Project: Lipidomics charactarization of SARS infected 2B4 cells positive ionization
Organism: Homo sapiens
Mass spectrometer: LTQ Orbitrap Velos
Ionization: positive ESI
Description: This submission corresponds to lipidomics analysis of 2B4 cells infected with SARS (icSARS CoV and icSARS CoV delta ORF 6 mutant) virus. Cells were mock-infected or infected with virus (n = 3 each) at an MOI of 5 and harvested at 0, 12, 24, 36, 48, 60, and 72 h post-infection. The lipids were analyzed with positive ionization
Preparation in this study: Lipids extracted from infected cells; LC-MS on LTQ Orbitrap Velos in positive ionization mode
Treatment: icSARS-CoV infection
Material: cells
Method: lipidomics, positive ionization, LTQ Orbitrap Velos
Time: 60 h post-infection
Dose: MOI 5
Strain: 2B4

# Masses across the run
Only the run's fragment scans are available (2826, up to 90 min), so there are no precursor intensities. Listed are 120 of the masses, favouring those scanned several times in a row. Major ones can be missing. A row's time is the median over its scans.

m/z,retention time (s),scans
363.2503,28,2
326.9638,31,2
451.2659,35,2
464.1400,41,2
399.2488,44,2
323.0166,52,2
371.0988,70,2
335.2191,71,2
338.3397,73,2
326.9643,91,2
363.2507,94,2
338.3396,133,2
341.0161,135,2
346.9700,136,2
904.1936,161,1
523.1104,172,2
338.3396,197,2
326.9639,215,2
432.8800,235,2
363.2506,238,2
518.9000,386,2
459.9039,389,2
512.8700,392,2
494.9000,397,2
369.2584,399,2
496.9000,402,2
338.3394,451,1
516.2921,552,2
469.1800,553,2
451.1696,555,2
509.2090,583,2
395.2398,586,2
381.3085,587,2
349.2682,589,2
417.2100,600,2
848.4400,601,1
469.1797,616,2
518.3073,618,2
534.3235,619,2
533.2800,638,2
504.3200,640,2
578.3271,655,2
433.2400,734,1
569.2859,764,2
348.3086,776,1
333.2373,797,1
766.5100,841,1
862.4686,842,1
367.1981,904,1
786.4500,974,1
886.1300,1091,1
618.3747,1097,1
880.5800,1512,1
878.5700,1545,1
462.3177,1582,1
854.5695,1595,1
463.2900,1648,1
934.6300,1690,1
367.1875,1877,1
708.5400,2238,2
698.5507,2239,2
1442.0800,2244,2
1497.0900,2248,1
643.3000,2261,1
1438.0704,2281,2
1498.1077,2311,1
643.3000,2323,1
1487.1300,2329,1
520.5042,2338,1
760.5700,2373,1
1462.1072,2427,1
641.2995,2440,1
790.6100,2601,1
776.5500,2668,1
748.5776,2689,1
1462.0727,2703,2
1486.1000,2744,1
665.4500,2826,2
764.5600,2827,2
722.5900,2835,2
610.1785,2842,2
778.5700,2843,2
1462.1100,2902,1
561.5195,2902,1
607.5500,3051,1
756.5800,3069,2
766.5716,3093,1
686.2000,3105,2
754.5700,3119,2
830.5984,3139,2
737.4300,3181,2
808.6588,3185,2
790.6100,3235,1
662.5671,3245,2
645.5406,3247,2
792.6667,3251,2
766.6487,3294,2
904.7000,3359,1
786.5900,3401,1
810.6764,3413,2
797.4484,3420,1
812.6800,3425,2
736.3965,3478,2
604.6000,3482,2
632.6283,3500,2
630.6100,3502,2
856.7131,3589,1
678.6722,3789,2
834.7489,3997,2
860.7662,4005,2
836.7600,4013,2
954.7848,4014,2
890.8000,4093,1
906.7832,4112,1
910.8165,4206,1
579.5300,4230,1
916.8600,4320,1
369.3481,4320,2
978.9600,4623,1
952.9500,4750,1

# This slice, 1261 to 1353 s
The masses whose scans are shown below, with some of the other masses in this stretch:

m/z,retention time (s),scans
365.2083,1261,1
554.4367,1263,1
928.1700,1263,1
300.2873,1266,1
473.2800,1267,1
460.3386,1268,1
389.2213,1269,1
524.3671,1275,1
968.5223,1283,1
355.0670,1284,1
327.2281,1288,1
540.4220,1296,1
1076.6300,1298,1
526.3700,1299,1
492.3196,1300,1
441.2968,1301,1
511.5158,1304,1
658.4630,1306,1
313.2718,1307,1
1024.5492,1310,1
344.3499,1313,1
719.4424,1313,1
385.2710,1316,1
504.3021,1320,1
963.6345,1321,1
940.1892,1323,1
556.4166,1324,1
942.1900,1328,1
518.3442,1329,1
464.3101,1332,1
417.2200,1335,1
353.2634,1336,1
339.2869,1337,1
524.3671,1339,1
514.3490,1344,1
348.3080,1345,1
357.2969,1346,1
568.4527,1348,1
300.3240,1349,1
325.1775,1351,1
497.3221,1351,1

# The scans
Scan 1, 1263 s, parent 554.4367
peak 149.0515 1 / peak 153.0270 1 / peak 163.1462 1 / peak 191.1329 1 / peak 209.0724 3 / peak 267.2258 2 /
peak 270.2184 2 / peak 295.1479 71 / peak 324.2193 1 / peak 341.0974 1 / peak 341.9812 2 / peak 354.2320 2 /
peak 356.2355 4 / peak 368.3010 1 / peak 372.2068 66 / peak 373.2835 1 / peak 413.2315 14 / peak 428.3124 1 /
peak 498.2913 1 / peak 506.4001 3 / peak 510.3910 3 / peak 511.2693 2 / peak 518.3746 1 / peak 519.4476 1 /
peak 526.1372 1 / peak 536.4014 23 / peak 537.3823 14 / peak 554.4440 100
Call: Best ion formula, uncertain: C32H60NO6+. This scan alone may not settle the call.

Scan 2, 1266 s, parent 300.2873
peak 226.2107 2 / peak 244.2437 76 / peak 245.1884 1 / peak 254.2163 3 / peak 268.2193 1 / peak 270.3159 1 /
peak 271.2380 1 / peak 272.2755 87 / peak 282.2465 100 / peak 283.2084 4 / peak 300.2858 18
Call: Best ion formula, uncertain: C18H38NO2+. This scan alone may not settle the call. Some main peaks are unassigned, so the spectrum may be mixed.

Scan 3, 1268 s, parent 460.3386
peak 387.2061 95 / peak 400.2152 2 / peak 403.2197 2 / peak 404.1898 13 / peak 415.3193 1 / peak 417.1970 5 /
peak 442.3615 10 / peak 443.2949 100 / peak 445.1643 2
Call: Best ion formula, uncertain: C28H46NO4+. This scan alone may not settle the call. Some main peaks are unassigned, so the spectrum may be mixed.

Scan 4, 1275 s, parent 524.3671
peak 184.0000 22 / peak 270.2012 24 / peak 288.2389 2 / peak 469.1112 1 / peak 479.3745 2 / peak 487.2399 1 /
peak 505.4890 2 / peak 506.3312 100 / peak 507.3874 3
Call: Best ion formula, uncertain: C26H55NO7P+.

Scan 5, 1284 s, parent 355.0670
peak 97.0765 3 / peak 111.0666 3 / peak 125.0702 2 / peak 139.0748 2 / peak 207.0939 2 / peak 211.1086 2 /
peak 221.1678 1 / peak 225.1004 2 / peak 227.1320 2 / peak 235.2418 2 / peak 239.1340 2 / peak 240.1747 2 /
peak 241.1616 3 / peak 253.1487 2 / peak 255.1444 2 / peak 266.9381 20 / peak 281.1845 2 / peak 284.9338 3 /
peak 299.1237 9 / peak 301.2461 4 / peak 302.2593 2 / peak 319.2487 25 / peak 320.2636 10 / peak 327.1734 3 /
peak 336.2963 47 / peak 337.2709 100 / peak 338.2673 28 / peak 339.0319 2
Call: Likely siloxane background ion. This scan alone may not settle the call.

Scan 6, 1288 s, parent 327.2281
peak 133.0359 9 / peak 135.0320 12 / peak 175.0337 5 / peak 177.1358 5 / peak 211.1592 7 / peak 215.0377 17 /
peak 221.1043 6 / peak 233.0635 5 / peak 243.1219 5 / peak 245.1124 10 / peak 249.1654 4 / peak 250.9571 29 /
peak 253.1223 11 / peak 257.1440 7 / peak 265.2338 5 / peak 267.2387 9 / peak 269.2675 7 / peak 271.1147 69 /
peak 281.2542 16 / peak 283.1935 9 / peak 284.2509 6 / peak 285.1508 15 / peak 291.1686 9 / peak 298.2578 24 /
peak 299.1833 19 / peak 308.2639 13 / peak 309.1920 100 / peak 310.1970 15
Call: Best ion formula, uncertain: C22H31O2+. This scan alone may not settle the call. Some main peaks are unassigned, so the spectrum may be mixed.

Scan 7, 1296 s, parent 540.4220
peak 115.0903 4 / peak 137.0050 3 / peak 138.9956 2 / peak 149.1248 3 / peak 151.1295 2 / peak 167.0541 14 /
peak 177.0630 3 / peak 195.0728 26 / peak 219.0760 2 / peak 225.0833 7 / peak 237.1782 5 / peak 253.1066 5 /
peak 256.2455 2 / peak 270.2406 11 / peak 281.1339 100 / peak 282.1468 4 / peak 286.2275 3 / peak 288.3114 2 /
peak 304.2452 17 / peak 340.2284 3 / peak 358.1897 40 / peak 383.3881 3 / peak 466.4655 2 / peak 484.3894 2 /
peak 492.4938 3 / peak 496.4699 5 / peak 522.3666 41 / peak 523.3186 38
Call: Best ion formula, uncertain: C31H58NO6+. This scan alone may not settle the call.

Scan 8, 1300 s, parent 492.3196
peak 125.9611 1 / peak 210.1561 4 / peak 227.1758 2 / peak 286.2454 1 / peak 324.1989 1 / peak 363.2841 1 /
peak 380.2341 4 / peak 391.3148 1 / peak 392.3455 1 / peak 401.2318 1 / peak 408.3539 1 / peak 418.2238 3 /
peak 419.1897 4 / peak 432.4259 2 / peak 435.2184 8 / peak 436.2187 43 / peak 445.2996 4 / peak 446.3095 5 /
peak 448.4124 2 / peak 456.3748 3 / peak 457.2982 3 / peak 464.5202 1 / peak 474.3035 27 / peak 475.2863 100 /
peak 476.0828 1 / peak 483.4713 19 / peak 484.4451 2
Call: Best ion formula, uncertain: C28H47NO4P+. Another ion of the same compound would help confirm this.

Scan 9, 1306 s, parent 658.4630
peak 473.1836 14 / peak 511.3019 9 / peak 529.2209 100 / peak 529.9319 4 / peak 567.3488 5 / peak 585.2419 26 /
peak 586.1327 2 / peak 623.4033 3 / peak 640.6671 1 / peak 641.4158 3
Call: Best ion formula, uncertain: C39H64NO7+. This scan alone may not settle the call. Some main peaks are unassigned, so the spectrum may be mixed.

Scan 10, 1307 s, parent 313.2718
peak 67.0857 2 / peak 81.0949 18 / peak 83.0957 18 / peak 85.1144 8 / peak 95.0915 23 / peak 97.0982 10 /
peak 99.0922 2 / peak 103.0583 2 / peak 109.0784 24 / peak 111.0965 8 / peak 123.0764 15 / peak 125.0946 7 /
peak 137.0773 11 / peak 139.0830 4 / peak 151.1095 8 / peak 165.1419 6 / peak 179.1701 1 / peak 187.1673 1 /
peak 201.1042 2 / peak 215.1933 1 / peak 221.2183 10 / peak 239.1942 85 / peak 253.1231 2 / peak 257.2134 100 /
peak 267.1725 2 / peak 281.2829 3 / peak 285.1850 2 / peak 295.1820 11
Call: Ion formula C19H37O3+; adduct and structure open. This scan alone may not settle the call. Some main peaks are unassigned, so the spectrum may be mixed.

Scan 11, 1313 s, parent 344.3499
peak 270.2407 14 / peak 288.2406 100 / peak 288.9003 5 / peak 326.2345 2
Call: Best ion formula, uncertain: C21H46NO2+. This scan alone may not settle the call. Some main peaks are unassigned, so the spectrum may be mixed.

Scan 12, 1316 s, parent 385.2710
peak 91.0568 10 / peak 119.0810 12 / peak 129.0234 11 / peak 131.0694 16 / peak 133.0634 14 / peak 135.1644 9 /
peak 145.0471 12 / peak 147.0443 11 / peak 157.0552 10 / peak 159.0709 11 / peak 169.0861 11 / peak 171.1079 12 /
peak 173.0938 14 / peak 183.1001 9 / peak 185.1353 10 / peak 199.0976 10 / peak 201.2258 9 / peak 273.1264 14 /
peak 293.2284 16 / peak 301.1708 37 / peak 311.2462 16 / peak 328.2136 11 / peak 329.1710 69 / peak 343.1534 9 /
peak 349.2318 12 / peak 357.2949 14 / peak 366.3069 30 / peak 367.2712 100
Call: Ion formula C25H37O3+; adduct and structure open. This scan alone may not settle the call. Some main peaks are unassigned, so the spectrum may be mixed.

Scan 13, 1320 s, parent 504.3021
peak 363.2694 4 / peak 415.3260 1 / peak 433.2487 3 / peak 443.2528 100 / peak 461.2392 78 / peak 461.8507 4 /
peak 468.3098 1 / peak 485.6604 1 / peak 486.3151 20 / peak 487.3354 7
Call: A weak lead: LPE 18:0, C23H48NO7P, [M+Na]+. This scan alone may not settle the call.
Annotated peaks: 443.2528 C21H41NaO6P+ (loss of C2H7NO)

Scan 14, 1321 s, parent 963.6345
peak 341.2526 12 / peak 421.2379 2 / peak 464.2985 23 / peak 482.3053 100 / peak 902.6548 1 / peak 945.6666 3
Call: Ion formula C46H97N2O14P2+; adduct and structure open. This scan alone may not settle the call.

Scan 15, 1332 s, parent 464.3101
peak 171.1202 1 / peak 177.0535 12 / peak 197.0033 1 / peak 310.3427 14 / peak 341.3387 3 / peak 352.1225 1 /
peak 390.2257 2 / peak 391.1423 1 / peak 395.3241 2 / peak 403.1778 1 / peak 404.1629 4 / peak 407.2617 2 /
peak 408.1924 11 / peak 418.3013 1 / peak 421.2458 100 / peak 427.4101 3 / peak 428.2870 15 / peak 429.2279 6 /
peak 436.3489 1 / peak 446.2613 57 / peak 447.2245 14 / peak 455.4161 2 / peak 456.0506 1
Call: Best ion formula, uncertain: C23H47NO6P+. This scan alone may not settle the call. Some main peaks are unassigned, so the spectrum may be mixed.

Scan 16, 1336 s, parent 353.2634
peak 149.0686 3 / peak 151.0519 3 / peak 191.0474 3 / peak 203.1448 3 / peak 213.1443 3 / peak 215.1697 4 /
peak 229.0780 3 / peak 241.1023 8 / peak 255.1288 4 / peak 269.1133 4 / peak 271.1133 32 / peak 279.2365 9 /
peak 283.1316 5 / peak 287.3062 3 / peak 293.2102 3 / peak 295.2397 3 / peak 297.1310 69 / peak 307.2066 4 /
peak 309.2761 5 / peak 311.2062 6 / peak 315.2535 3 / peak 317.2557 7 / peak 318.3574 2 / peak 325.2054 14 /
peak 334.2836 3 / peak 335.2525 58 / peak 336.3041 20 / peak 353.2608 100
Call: Best ion formula, uncertain: C19H38NaO4+. Another ion of the same compound would help confirm this.

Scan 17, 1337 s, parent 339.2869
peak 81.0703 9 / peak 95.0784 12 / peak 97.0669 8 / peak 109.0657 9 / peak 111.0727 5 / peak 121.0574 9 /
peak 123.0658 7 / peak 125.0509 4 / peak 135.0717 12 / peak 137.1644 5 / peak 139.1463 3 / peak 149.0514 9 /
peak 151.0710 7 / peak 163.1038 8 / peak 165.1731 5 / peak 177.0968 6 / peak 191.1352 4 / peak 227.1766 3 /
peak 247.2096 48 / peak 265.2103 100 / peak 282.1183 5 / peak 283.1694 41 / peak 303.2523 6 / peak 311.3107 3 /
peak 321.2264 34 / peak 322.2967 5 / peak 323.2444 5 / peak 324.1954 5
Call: Best ion formula, uncertain: C21H39O3+. This scan alone may not settle the call. Some main peaks are unassigned, so the spectrum may be mixed.

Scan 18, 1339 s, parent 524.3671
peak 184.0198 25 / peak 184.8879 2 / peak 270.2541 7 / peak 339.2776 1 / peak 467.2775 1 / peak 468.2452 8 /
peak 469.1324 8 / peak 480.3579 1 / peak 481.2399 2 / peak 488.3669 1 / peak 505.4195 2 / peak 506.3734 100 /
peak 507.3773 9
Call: Ion formula C26H55NO7P+; adduct and structure open. This scan alone may not settle the call. Some main peaks are unassigned, so the spectrum may be mixed.

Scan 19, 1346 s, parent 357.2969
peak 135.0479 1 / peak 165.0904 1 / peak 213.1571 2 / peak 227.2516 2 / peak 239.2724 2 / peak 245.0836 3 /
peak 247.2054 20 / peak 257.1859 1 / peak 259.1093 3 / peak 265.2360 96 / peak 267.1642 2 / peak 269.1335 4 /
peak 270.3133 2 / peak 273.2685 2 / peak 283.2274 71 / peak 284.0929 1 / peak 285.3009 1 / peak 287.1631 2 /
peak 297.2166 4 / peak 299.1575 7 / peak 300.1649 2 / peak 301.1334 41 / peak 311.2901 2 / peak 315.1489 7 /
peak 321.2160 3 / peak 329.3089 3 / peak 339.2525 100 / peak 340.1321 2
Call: Best ion formula, uncertain: C21H41O4+. This scan alone may not settle the call.

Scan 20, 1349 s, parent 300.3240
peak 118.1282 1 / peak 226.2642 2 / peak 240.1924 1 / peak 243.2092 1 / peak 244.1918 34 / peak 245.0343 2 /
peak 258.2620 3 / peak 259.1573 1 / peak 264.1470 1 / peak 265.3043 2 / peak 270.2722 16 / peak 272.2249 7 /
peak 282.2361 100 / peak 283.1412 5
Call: Best ion formula, uncertain: C19H42NO+. This scan alone may not settle the call. Some main peaks are unassigned, so the spectrum may be mixed.

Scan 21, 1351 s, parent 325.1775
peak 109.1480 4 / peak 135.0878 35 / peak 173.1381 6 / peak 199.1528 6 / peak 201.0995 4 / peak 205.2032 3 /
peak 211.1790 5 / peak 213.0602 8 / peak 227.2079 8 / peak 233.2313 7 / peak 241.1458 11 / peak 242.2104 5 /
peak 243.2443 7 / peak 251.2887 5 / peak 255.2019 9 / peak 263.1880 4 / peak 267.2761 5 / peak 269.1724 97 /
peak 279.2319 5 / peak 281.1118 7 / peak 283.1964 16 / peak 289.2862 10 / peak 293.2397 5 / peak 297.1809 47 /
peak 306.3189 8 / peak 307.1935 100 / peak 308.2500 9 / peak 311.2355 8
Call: Best ion formula, uncertain: C21H25O3+. This scan alone may not settle the call.

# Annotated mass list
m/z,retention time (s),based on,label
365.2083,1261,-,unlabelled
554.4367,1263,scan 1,tentatively C32H60NO6+
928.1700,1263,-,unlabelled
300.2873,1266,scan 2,tentatively C18H38NO2+ (the spectrum may be mixed)
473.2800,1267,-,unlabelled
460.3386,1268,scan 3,tentatively C28H46NO4+ (the spectrum may be mixed)
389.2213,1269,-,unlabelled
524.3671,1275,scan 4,tentatively C26H55NO7P+
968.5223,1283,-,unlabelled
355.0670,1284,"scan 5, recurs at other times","probably a siloxane background ion (perhaps background, or a peak's tail)"
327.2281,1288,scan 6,tentatively C22H31O2+ (the spectrum may be mixed)
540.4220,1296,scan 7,tentatively C31H58NO6+
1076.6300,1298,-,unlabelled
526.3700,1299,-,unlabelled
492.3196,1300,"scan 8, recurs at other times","tentatively C28H47NO4P+ (perhaps background, or a peak's tail)"
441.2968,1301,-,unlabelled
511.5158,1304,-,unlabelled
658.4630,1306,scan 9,tentatively C39H64NO7+ (the spectrum may be mixed)
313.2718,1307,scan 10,probably C19H37O3+ (the spectrum may be mixed)
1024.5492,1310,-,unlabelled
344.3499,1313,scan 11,tentatively C21H46NO2+ (the spectrum may be mixed)
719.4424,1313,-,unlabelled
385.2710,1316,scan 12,probably C25H37O3+ (the spectrum may be mixed)
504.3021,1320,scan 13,"tentatively LPE 18:0, C23H48NO7P [M+Na]+"
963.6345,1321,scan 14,probably C46H97N2O14P2+
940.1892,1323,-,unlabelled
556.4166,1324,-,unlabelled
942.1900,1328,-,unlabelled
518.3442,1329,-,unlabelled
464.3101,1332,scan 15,tentatively C23H47NO6P+ (the spectrum may be mixed)
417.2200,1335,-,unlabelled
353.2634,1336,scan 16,tentatively C19H38NaO4+
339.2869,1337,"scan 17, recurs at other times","tentatively C21H39O3+ (the spectrum may be mixed) (perhaps background, or a peak's tail)"
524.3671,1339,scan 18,probably C26H55NO7P+ (the spectrum may be mixed)
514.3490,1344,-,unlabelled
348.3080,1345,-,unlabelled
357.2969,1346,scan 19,tentatively C21H41O4+
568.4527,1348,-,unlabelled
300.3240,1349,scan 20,tentatively C19H42NO+ (the spectrum may be mixed)
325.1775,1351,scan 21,tentatively C21H25O3+
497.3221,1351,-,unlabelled